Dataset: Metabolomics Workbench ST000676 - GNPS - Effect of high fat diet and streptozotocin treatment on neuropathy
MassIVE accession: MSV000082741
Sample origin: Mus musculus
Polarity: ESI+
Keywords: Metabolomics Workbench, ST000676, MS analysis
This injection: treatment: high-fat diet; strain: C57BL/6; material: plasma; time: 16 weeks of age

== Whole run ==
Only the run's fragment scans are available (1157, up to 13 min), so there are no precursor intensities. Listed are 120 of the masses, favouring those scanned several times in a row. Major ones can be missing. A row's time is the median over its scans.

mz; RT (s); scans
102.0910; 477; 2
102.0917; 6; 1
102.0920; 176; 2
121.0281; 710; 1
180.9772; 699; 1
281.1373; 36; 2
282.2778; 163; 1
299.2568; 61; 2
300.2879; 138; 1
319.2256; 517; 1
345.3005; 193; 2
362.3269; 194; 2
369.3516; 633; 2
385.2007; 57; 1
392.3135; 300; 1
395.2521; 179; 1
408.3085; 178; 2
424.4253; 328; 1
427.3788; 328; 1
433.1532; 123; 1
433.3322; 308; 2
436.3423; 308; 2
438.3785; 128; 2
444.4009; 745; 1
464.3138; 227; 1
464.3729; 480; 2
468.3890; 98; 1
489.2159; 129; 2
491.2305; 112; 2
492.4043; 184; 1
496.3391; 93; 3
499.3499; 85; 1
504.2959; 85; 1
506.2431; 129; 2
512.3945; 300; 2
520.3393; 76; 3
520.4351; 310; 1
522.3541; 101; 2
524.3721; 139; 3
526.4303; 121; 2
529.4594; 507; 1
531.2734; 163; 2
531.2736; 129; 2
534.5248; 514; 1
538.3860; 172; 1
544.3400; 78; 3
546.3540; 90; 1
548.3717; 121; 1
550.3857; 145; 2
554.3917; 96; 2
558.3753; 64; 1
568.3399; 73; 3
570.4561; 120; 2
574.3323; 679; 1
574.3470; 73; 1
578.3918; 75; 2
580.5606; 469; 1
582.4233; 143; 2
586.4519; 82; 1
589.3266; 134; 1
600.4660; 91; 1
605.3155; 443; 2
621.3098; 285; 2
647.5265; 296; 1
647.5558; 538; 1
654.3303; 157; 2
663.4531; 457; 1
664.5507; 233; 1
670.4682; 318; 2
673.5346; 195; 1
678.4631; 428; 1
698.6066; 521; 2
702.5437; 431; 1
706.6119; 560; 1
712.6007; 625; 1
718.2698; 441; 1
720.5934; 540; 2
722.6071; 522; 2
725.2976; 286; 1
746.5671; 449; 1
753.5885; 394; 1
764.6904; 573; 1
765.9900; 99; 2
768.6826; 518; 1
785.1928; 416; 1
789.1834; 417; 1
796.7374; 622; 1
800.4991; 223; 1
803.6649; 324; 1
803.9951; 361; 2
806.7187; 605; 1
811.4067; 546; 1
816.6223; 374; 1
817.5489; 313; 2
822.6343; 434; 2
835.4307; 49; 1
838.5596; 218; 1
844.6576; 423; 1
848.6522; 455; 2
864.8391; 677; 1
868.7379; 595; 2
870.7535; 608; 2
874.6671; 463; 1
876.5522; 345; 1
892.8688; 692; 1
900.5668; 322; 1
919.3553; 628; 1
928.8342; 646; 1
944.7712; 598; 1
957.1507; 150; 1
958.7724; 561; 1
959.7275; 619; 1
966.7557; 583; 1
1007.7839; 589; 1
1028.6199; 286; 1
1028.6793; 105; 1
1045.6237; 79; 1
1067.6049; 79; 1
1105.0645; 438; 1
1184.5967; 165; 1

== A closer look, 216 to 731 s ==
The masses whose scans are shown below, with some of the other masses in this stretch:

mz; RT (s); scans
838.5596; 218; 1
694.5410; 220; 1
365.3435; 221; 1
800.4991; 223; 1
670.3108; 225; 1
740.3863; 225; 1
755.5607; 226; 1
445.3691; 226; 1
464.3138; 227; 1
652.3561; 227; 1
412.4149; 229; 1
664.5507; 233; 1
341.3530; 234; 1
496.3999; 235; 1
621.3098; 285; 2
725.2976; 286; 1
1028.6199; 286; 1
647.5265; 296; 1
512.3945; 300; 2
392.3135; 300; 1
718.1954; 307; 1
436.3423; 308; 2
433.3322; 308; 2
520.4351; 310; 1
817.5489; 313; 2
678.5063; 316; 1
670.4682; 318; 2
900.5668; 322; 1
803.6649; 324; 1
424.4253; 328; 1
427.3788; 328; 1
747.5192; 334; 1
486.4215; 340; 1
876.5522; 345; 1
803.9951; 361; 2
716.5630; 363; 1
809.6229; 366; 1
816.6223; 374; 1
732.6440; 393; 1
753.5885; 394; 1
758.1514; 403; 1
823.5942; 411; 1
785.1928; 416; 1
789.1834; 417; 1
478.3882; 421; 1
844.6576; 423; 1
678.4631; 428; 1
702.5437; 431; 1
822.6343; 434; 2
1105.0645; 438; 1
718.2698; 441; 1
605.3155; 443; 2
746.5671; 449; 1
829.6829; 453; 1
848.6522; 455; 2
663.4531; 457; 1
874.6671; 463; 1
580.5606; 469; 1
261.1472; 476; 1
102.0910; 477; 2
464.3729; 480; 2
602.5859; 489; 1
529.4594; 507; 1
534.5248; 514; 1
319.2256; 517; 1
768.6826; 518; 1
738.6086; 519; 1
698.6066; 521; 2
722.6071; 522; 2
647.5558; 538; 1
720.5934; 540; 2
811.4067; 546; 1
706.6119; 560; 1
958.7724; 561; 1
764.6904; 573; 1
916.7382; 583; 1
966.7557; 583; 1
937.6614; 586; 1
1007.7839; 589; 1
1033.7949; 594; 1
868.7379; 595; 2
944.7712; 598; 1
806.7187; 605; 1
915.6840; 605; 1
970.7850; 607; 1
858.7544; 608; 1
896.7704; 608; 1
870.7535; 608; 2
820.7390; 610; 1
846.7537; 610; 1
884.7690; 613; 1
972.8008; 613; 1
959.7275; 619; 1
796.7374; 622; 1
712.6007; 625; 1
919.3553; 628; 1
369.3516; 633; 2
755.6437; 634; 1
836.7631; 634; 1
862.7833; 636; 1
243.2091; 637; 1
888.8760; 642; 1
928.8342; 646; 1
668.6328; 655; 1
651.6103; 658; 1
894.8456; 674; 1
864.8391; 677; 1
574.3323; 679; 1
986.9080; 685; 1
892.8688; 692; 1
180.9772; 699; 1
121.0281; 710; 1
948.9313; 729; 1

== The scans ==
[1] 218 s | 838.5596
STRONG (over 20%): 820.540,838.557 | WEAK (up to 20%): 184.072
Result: Best ion formula, uncertain: C46H81NO10P+. A better scan would help confirm this.

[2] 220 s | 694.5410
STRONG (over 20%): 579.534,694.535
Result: Composition C37H77NO8P+; not identified further.

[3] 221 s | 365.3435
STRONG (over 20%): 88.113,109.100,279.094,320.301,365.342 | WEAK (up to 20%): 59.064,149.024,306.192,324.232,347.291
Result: Best ion formula, uncertain: C24H45O2+. A better scan would help confirm this.

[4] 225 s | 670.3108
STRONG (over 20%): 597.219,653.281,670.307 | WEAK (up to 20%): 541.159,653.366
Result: Formula candidates: C38H44N3O8+, score 0.13; C32H48NO14+, score 0.12; C50H40NO+, score 0.10.

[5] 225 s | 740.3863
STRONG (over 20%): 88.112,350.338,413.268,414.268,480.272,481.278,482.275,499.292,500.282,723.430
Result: Fragments with one fitting formula: 88.112 C5H14N+.

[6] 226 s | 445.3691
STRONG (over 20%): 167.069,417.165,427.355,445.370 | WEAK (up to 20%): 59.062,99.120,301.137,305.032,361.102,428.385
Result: Best ion formula, uncertain: C29H49O3+.

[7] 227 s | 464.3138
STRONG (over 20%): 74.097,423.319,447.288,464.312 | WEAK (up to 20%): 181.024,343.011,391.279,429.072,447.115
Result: Precursor loses NH3 to 447.288. Fragments with one fitting formula: 74.097 C4H12N+.

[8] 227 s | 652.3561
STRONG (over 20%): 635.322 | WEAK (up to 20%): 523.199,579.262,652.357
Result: Best ion formula, uncertain: C34H56NO7P2+. Estimated probability 0.57.
Peak formulas, by exact mass: 523.199 C26H37O7P2+ | 579.262 C30H45O7P2+ (loss of C4H11N) | 635.322 C34H53O7P2+ (loss of NH3) | 652.357 C34H56NO7P2+ precursor

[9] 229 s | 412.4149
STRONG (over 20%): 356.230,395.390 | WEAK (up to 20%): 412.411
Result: Ion C26H54NO2+, likely [M+NH4]+ of C26H50O2; structure open. Estimated probability 0.79. Class: Fatty Acyls.
Peak formulas, by exact mass: 395.390 C26H51O2+ (loss of NH3) | 412.411 C26H54NO2+ precursor

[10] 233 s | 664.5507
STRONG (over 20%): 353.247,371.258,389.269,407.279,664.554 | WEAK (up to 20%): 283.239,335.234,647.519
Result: Best ion formula, uncertain: C40H74NO6+. Estimated probability 0.59.
Peak formulas, by exact mass: 353.247 C24H33O2+ | 407.279 C24H39O5+ | 664.554 C40H74NO6+ precursor

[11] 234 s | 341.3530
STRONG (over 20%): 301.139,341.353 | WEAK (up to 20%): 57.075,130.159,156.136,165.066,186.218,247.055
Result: Composition C21H45N2O+; not identified further. A better scan would help confirm this.

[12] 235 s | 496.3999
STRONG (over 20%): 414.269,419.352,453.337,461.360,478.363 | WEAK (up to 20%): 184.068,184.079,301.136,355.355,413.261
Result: Best ion formula, uncertain: C29H54NO5+. May be an in-source fragment. Estimated probability 0.74.
Peak formulas, by exact mass: 355.355 C23H47O2+ | 419.352 C27H47O3+ (loss of C2H7NO2) | 461.360 C29H49O4+ (loss of H2O + NH3) | 478.363 C29H50O5+•

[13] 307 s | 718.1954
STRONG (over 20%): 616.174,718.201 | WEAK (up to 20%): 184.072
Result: Formula candidates: C31H37NNaO17+, score 0.35.

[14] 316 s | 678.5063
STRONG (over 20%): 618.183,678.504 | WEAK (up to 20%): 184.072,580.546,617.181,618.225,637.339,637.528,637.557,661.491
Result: Level 3: PC 28:0 | C36H72NO8P | [M+H]+.
Peak formulas, by exact mass: 184.072 C5H15NO4P+ | 678.504 C36H73NO8P+ precursor

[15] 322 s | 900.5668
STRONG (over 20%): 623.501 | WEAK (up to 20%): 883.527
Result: Ion C47H83NO13P+, likely [M+NH4]+ of C47H79O13P; structure open. Estimated probability 0.98. Class: Glycerophospholipids.
Peak formulas, by exact mass: 883.527 C47H80O13P+ (loss of NH3)

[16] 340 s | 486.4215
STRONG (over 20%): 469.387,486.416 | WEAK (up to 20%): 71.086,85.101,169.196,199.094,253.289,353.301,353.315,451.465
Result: Fragments with one fitting formula: 169.196 C12H25+, 85.101 C6H13+, 71.086 C5H11+.

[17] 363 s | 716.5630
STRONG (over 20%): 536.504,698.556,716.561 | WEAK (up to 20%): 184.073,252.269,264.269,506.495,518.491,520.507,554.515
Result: Level 4: C40H77NO9 | [M+H]+.
Peak formulas, by exact mass: 252.269 C17H34N+ | 264.269 C18H34N+ | 506.495 C33H64NO2+ | 518.491 C34H64NO2+ | 520.507 C34H66NO2+ | 536.504 C34H66NO3+ | 554.515 C34H68NO4+ | 698.556 C40H76NO8+ (loss of H2O) | 716.561 C40H78NO9+ precursor

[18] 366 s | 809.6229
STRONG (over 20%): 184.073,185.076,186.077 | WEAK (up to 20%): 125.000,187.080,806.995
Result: Best ion formula, uncertain: C47H87NO7P+.

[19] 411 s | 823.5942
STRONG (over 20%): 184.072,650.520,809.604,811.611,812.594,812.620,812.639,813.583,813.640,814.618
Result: A weak lead: PC 38:6, C46H80NO8P, [M+NH4]+.

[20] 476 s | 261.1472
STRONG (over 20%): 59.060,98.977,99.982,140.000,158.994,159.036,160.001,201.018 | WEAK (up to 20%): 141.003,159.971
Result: Best ion formula, uncertain: C16H21O3+. May be an in-source fragment.

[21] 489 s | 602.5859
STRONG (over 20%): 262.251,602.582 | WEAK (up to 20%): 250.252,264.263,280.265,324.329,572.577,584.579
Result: Composition C40H76NO2+; not identified further. Estimated probability 1.00. Class: Fatty Acyls.
Peak formulas, by exact mass: 250.252 C17H32N+ | 262.251 C18H32N+ | 280.265 C18H34NO+ | 572.577 C39H74NO+ (loss of CH2O) | 584.579 C40H74NO+ (loss of H2O) | 602.582 C40H76NO2+ precursor

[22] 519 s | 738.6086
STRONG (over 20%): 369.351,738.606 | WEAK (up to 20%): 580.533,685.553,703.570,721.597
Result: [M+NH4]+ of C47H76O5; a weak lead is CCCCCC(O)C=CC1C(O)CC(=O)C1CC=CCCCC(=O)OC1CCC2(C)C(=CCC3C2CCC2(C)C(C(C)CCCC(C)C)CCC32)C1 or something close to it. Estimated probability 0.51. Class: Steroids and steroid derivatives.
Peak formulas, by exact mass: 369.351 C27H45+ | 580.533 C36H70NO4+ | 685.553 C47H73O3+ (loss of 2 H2O + NH3) | 703.570 C47H75O4+ (loss of H2O + NH3) | 738.606 C47H80NO5+ precursor
Chance of each structure for C47H76O5 [M+NH4]+: CCCCCC(O)C=CC1C(O)CC(=O)C1CC=CCCCC(=O)OC1CCC2(C)C(=CCC3C2CCC2(C)C(C(C)CCCC(C)C)CCC32)C1: 0.30 | something else: 0.70

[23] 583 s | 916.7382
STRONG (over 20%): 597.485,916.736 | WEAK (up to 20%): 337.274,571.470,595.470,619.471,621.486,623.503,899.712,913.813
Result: Lipid: TG 56:10 (C59H94O6, [M+NH4]+). Only the total of carbons and double bonds is known.
Peak formulas, by exact mass: 337.274 C21H37O3+ | 571.470 C37H63O4+ | 595.470 C39H63O4+ | 597.485 C39H65O4+ | 619.471 C41H63O4+ | 621.486 C41H65O4+ | 623.503 C41H67O4+ | 899.712 C59H95O6+ (loss of NH3) | 916.736 C59H98NO6+ precursor

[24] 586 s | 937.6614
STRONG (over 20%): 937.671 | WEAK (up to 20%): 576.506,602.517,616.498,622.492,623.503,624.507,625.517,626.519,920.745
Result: Elutes with scan 23, and together they fit one molecule, C59H94O6, as [M+NH4]+ there and [M+K]+ here. The ion is then C59H94KO6+.
Peak formulas, by exact mass: 616.498 C41H69KO+• | 626.519 C43H71K+• | 937.671 C59H94KO6+ precursor

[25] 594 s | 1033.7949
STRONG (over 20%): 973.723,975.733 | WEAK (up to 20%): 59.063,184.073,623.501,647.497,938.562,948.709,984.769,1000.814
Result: Composition C67H105N2O6+; not identified further. Another ion of the same compound would help confirm this. Estimated probability 0.97.
Peak formulas, by exact mass: 948.709 C62H94NO6+ (loss of C5H11N) | 973.723 C65H97O6+ (loss of C2H8N2) | 975.733 C64H97NO6+•

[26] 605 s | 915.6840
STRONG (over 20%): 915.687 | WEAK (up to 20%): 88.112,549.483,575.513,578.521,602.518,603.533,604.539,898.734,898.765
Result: Best ion formula, uncertain: C57H96KO6+.
Peak formulas, by exact mass: 549.483 C37H66K+ | 575.513 C36H72KO2+ | 578.521 C39H71K+• | 602.518 C41H71K+• | 603.533 C39H71O4+ | 604.539 C39H72O4+• | 915.687 C57H96KO6+ precursor

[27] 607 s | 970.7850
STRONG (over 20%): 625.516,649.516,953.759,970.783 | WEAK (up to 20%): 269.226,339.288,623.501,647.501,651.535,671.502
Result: triacylglycerol; TG 60:11; C63H100O6; [M+NH4]+.
Peak formulas, by exact mass: 269.226 C20H29+ | 339.288 C21H39O3+ | 623.501 C41H67O4+ | 625.516 C41H69O4+ | 647.501 C43H67O4+ | 649.516 C43H69O4+ | 651.535 C43H71O4+ | 671.502 C45H67O4+ | 953.759 C63H101O6+ (loss of NH3) | 970.783 C63H104NO6+ precursor

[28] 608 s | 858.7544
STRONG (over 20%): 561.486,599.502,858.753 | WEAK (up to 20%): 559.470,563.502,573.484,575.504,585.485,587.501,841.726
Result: triacylglycerol; TG 51:4; C54H96O6; [M+NH4]+.
Peak formulas, by exact mass: 559.470 C36H63O4+ | 561.486 C36H65O4+ | 563.502 C36H67O4+ | 573.484 C37H65O4+ | 575.504 C37H67O4+ | 585.485 C38H65O4+ | 587.501 C38H67O4+ | 599.502 C39H67O4+ | 841.726 C54H97O6+ (loss of NH3) | 858.753 C54H100NO6+ precursor

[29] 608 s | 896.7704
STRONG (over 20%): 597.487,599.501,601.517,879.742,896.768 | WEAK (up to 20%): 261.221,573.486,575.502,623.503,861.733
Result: Lipid: TG 54:6 (C57H98O6, [M+NH4]+).
Peak formulas, by exact mass: 261.221 C18H29O+ | 573.486 C37H65O4+ | 575.502 C37H67O4+ | 597.487 C39H65O4+ | 599.501 C39H67O4+ | 601.517 C39H69O4+ | 623.503 C41H67O4+ | 861.733 C57H97O5+ (loss of H2O + NH3) | 879.742 C57H99O6+ (loss of NH3) | 896.768 C57H102NO6+ precursor

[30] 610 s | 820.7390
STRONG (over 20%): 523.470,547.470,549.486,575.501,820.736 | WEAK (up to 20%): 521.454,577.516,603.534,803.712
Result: Level 3: TG 48:2 | C51H94O6 | [M+NH4]+.
Peak formulas, by exact mass: 521.454 C33H61O4+ | 523.470 C33H63O4+ | 547.470 C35H63O4+ | 549.486 C35H65O4+ | 575.501 C37H67O4+ | 577.516 C37H69O4+ | 603.534 C39H71O4+ | 803.712 C51H95O6+ (loss of NH3) | 820.736 C51H98NO6+ precursor

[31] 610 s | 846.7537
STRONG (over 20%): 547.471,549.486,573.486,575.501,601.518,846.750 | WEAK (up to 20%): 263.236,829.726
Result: Lipid: TG 50:3 (C53H96O6, [M+NH4]+). Only the total of carbons and double bonds is known.
Peak formulas, by exact mass: 263.236 C18H31O+ | 547.471 C35H63O4+ | 549.486 C35H65O4+ | 573.486 C37H65O4+ | 575.501 C37H67O4+ | 601.518 C39H69O4+ | 829.726 C53H97O6+ (loss of NH3) | 846.750 C53H100NO6+ precursor

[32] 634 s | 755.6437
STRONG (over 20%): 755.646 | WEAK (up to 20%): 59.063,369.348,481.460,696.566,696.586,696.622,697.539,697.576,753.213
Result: Best ion formula, uncertain: C51H83N2O2+. Another ion of the same compound would help confirm this.

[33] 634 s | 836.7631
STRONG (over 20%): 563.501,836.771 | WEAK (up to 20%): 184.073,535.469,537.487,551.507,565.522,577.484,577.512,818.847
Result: Ion C52H102NO6+, likely [M+NH4]+ of C52H98O6; structure open. Estimated probability 0.97. Class: Glycerolipids.
Peak formulas, by exact mass: 535.469 C34H63O4+ | 537.487 C34H65O4+ | 551.507 C35H67O4+ | 563.501 C36H67O4+ | 565.522 C36H69O4+ | 836.771 C52H102NO6+ precursor

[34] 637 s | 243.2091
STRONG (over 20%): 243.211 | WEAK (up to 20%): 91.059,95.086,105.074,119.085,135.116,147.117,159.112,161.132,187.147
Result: Composition C18H27+; not identified further. Estimated probability 0.95.
Peak formulas, by exact mass: 95.086 C7H11+ | 119.085 C9H11+ | 135.116 C10H15+ | 147.117 C11H15+ (loss of C7H12) | 161.132 C12H17+ (loss of C6H10) | 187.147 C14H19+ (loss of C4H8) | 243.211 C18H27+ precursor
Chance of each structure: CC12CCC3C4CCC(O)CC4CCC3C1CCC2O as [M+H-2H2O]+: 0.11 | CC12CCC3C4CCCC=C4CCC3C1CCC2O as [M+H-H2O]+: 0.07 | CC12CC=C3C4=C(CCCC4)CCC3C1CCC2 as [M+H]+: 0.07 | something else: 0.75

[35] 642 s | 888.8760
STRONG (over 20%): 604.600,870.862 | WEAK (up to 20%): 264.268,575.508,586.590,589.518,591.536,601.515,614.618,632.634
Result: Best ion formula, uncertain: C58H114NO4+. Estimated probability 0.70.
Peak formulas, by exact mass: 264.268 C18H34N+ | 586.590 C40H76NO+ | 591.536 C38H71O4+ | 604.600 C40H78NO2+ | 632.634 C42H82NO2+ | 870.862 C58H112NO3+ (loss of H2O)
Chance of each structure for C58H113NO4 [M+H]+: CCCCCCCCCCCCCC=CC(O)C(COC(=O)CCCCCCCCCCCCCCCCCCCCC)NC(=O)CCCCCCCCCCCCCCCCC: 0.09 | CCCCCCCCCCCCCC=CC(O)C(COC(=O)CCCCCCCCCCCCCCCCC)NC(=O)CCCCCCCCCCCCCCCCCCCCC (in silico): 0.04 | something else: 0.87

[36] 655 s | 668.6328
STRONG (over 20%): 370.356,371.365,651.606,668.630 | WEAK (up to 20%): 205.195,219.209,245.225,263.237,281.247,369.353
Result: Ion C45H82NO2+, likely [M+NH4]+ of C45H78O2; structure open. Estimated probability 0.95. Class: Steroids and steroid derivatives.
Peak formulas, by exact mass: 205.195 C15H25+ | 219.209 C16H27+ | 245.225 C18H29+ | 263.237 C18H31O+ | 281.247 C18H33O2+ | 369.353 C27H45+ | 371.365 C27H47+ | 651.606 C45H79O2+ (loss of NH3) | 668.630 C45H82NO2+ precursor
Chance of each structure for C45H78O2 [M+NH4]+: CCCCCC=CCC=CCCCCCCCC(=O)OC1CCC2(C)C(CCC3C2CCC2(C)C(C(C)CCCC(C)C)CCC32)C1: 0.43 | CCCCCC=CCC=CCCCCCCCC(=O)OCC(C)CCCC(C)C1CCC2C3CCC4CCCCC4(C)C3CCC12C: 0.11 | CCCCCC=CCC=CCCCCCCCC(=O)OC1CCCC2CCC3C4CCC(C(C)CCCC(C)C)C4(C)CCC3C21C: 0.03 | CCC=CCCC=CCCCCCCCCCC(=O)OC1CCC2C(CCC3C2CCC2C(C(C)CCC(CC)C(C)C)CCC23)C1: 0.03 | something else: 0.40

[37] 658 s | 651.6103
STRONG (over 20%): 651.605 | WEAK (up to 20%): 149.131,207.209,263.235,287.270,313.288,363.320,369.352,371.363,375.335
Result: Elutes with scan 36, and the two masses fit one molecule, C45H78O2, as [M+NH4]+ there and [M+H]+ here. A weak lead: CE 18:1, C45H78O2, [M+H]+.

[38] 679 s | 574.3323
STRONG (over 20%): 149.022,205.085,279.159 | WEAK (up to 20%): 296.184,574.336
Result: Ion C32H48NO8+, likely [2M+NH4]+ of C16H22O4; structure open. Estimated probability 0.81. Class: Benzene and substituted derivatives. Another ion of the same compound would help confirm this.
Peak formulas, by exact mass: 149.022 C8H5O3+ | 205.085 C12H13O3+ | 279.159 C16H23O4+ | 296.184 C16H26NO4+ | 574.336 C32H48NO8+ precursor

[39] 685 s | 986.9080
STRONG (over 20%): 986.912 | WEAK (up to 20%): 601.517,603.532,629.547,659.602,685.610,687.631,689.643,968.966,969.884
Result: Composition C63H120NO6+; not identified further. Estimated probability 1.00. Class: Glycerolipids.
Peak formulas, by exact mass: 601.517 C39H69O4+ | 603.532 C39H71O4+ | 629.547 C41H73O4+ | 685.610 C45H81O4+ | 687.631 C45H83O4+ | 689.643 C45H85O4+ | 969.884 C63H117O6+ (loss of NH3) | 986.912 C63H120NO6+ precursor

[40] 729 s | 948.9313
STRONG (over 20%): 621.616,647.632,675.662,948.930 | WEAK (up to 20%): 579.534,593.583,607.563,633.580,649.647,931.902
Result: Best ion formula, uncertain: C61H122NO5+.
Peak formulas, by exact mass: 579.534 C37H71O4+ | 593.583 C39H77O3+ | 607.563 C39H75O4+ | 621.616 C41H81O3+ | 647.632 C43H83O3+ | 649.647 C43H85O3+ | 675.662 C45H87O3+ | 931.902 C61H119O5+ (loss of NH3) | 948.930 C61H122NO5+ precursor

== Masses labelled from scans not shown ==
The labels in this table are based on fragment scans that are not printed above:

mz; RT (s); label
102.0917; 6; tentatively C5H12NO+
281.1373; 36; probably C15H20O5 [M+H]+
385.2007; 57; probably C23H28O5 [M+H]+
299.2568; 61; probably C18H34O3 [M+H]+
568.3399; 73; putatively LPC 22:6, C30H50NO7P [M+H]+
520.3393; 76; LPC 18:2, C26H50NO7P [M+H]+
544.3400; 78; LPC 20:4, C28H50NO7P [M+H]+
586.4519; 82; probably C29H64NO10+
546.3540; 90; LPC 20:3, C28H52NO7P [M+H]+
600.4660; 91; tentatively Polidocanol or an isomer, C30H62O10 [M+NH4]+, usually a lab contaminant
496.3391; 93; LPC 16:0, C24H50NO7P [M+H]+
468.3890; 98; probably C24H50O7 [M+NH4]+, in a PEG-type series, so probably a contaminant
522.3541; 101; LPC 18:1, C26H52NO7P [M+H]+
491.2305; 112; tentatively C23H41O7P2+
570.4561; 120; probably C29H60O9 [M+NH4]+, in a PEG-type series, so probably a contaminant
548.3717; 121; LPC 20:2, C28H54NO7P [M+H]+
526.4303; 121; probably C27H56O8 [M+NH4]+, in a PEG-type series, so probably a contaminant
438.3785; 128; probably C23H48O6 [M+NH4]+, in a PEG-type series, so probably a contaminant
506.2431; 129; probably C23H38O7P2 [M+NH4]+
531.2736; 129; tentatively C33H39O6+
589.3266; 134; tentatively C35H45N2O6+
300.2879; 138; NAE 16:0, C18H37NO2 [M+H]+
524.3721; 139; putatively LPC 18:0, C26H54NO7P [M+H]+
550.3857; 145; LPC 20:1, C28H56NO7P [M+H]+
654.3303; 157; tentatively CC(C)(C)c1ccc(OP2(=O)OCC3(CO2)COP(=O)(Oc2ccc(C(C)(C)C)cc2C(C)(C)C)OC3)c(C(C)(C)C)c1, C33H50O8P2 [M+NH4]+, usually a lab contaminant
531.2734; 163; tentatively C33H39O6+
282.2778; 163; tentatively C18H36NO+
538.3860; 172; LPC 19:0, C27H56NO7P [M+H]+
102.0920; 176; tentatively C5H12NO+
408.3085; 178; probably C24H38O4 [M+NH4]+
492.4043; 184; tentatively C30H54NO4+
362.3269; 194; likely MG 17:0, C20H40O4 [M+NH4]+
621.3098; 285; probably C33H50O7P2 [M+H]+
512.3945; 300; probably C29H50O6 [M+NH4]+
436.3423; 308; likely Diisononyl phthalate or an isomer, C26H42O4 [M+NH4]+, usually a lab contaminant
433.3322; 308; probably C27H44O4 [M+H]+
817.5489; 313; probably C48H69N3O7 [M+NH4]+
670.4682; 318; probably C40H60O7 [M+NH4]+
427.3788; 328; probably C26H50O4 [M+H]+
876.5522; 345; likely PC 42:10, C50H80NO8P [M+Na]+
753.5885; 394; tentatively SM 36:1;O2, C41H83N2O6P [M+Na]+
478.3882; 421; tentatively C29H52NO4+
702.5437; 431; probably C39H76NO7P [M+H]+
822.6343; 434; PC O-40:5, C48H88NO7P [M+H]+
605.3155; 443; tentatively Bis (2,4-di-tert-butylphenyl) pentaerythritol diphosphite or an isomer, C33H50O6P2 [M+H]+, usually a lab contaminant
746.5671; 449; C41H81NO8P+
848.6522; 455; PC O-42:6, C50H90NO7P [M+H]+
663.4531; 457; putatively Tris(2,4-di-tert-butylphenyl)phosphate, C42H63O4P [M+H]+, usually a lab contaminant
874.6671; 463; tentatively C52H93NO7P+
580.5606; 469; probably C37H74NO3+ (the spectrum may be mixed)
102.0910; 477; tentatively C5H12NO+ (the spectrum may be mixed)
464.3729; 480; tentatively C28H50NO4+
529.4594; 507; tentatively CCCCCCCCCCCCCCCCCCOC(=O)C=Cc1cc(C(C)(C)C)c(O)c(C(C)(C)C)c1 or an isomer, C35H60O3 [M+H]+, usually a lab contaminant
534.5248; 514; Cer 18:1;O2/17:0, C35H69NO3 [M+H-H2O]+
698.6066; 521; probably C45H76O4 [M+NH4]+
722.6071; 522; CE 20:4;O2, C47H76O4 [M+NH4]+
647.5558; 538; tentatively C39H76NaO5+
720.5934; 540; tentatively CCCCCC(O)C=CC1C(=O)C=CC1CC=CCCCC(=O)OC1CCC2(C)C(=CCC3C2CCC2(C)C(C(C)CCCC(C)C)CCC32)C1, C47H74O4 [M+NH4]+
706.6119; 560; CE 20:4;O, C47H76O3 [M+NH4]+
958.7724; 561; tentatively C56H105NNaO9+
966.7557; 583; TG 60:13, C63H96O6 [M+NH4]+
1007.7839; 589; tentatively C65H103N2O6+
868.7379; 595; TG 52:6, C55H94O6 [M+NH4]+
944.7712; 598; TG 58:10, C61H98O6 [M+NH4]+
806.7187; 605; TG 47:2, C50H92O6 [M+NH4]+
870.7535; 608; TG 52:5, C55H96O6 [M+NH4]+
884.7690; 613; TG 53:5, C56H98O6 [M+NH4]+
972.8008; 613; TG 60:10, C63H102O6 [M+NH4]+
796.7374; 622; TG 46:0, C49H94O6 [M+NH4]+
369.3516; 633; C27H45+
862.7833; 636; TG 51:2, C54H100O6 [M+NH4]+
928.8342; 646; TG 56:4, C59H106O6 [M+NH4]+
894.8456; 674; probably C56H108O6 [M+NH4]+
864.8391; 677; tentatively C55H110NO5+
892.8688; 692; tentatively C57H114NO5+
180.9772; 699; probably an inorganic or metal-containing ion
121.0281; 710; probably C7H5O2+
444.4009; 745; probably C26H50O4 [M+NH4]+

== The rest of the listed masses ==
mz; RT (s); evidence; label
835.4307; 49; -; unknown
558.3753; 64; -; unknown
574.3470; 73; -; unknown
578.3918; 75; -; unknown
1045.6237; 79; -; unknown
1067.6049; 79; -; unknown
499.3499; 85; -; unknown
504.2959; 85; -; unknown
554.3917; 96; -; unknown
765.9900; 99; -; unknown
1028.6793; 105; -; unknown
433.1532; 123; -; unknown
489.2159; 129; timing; probably [M+H]+ of the molecule that gives 506.2431 (C23H38O7P2)
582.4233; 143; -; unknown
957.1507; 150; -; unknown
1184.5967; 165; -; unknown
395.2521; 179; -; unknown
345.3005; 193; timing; probably [M+H]+ of the molecule that gives 362.3269 (likely MG 17:0)
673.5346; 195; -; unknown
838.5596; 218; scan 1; tentatively C46H81NO10P+
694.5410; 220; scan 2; probably C37H77NO8P+
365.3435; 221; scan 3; tentatively C24H45O2+
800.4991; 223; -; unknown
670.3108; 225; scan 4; unknown
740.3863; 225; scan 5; unknown
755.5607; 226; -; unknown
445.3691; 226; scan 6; tentatively C29H49O3+
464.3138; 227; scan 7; unknown
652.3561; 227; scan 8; tentatively C34H56NO7P2+
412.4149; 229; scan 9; probably C26H50O2 [M+NH4]+
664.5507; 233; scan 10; tentatively C40H74NO6+
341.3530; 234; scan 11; probably C21H45N2O+
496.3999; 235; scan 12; tentatively C29H54NO5+
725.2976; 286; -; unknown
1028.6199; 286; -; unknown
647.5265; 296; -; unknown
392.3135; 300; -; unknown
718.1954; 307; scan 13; unknown
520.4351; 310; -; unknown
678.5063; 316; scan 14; PC 28:0, C36H72NO8P [M+H]+
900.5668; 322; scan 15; probably C47H79O13P [M+NH4]+
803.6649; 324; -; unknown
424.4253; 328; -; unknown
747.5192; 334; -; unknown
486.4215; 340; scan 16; unknown
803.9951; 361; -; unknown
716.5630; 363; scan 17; probably C40H77NO9 [M+H]+
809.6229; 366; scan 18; perhaps an isotope peak of C47H87NO7P+
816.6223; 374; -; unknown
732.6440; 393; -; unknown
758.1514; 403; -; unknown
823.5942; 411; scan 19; tentatively PC 38:6, C46H80NO8P [M+NH4]+
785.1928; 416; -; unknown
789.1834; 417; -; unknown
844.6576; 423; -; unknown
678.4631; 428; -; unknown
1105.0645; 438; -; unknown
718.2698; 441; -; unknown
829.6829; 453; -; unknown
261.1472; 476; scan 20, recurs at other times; tentatively C16H21O3+ (perhaps background, or a peak's tail)
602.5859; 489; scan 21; C40H76NO2+
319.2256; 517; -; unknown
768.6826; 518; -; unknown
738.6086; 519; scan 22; tentatively CCCCCC(O)C=CC1C(O)CC(=O)C1CC=CCCCC(=O)OC1CCC2(C)C(=CCC3C2CCC2(C)C(C(C)CCCC(C)C)CCC32)C1 or an isomer, C47H76O5 [M+NH4]+
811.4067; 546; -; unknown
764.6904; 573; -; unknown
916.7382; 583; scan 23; TG 56:10, C59H94O6 [M+NH4]+
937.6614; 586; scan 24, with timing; probably [M+K]+ of the molecule that gives 916.7382 (TG 56:10)
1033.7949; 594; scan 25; probably C67H105N2O6+
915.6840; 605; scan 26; tentatively C57H96KO6+
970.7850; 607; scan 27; TG 60:11, C63H100O6 [M+NH4]+
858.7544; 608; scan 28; TG 51:4, C54H96O6 [M+NH4]+
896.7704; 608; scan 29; TG 54:6, C57H98O6 [M+NH4]+
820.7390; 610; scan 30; TG 48:2, C51H94O6 [M+NH4]+
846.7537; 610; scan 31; TG 50:3, C53H96O6 [M+NH4]+
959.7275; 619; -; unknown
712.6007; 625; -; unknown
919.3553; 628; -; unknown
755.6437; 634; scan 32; tentatively C51H83N2O2+
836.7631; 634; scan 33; probably C52H98O6 [M+NH4]+
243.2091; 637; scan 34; C18H27+
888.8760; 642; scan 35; tentatively C58H114NO4+
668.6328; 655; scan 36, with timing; probably [M+NH4]+ of the molecule that gives 651.6103 (tentatively CE 18:1)
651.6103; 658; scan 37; tentatively CE 18:1, C45H78O2 [M+H]+
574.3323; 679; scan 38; probably C16H22O4 [2M+NH4]+
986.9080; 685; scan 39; C63H120NO6+
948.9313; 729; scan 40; tentatively C61H122NO5+

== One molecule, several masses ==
- At 129 s, 2 masses probably come from one molecule, C23H38O7P2: 506.2431 [M+NH4]+ and 489.2159 [M+H]+.
- At 194 s, 2 masses probably come from one molecule, likely MG 17:0 (C20H40O4): 362.3269 [M+NH4]+ and 345.3005 [M+H]+.
- At 583 s, 2 masses probably come from one molecule, TG 56:10 (C59H94O6): 916.7382 [M+NH4]+ and 937.6614 [M+K]+.
- At 658 s, 2 masses probably come from one molecule, tentatively CE 18:1 (C45H78O2): 651.6103 [M+H]+ and 668.6328 [M+NH4]+.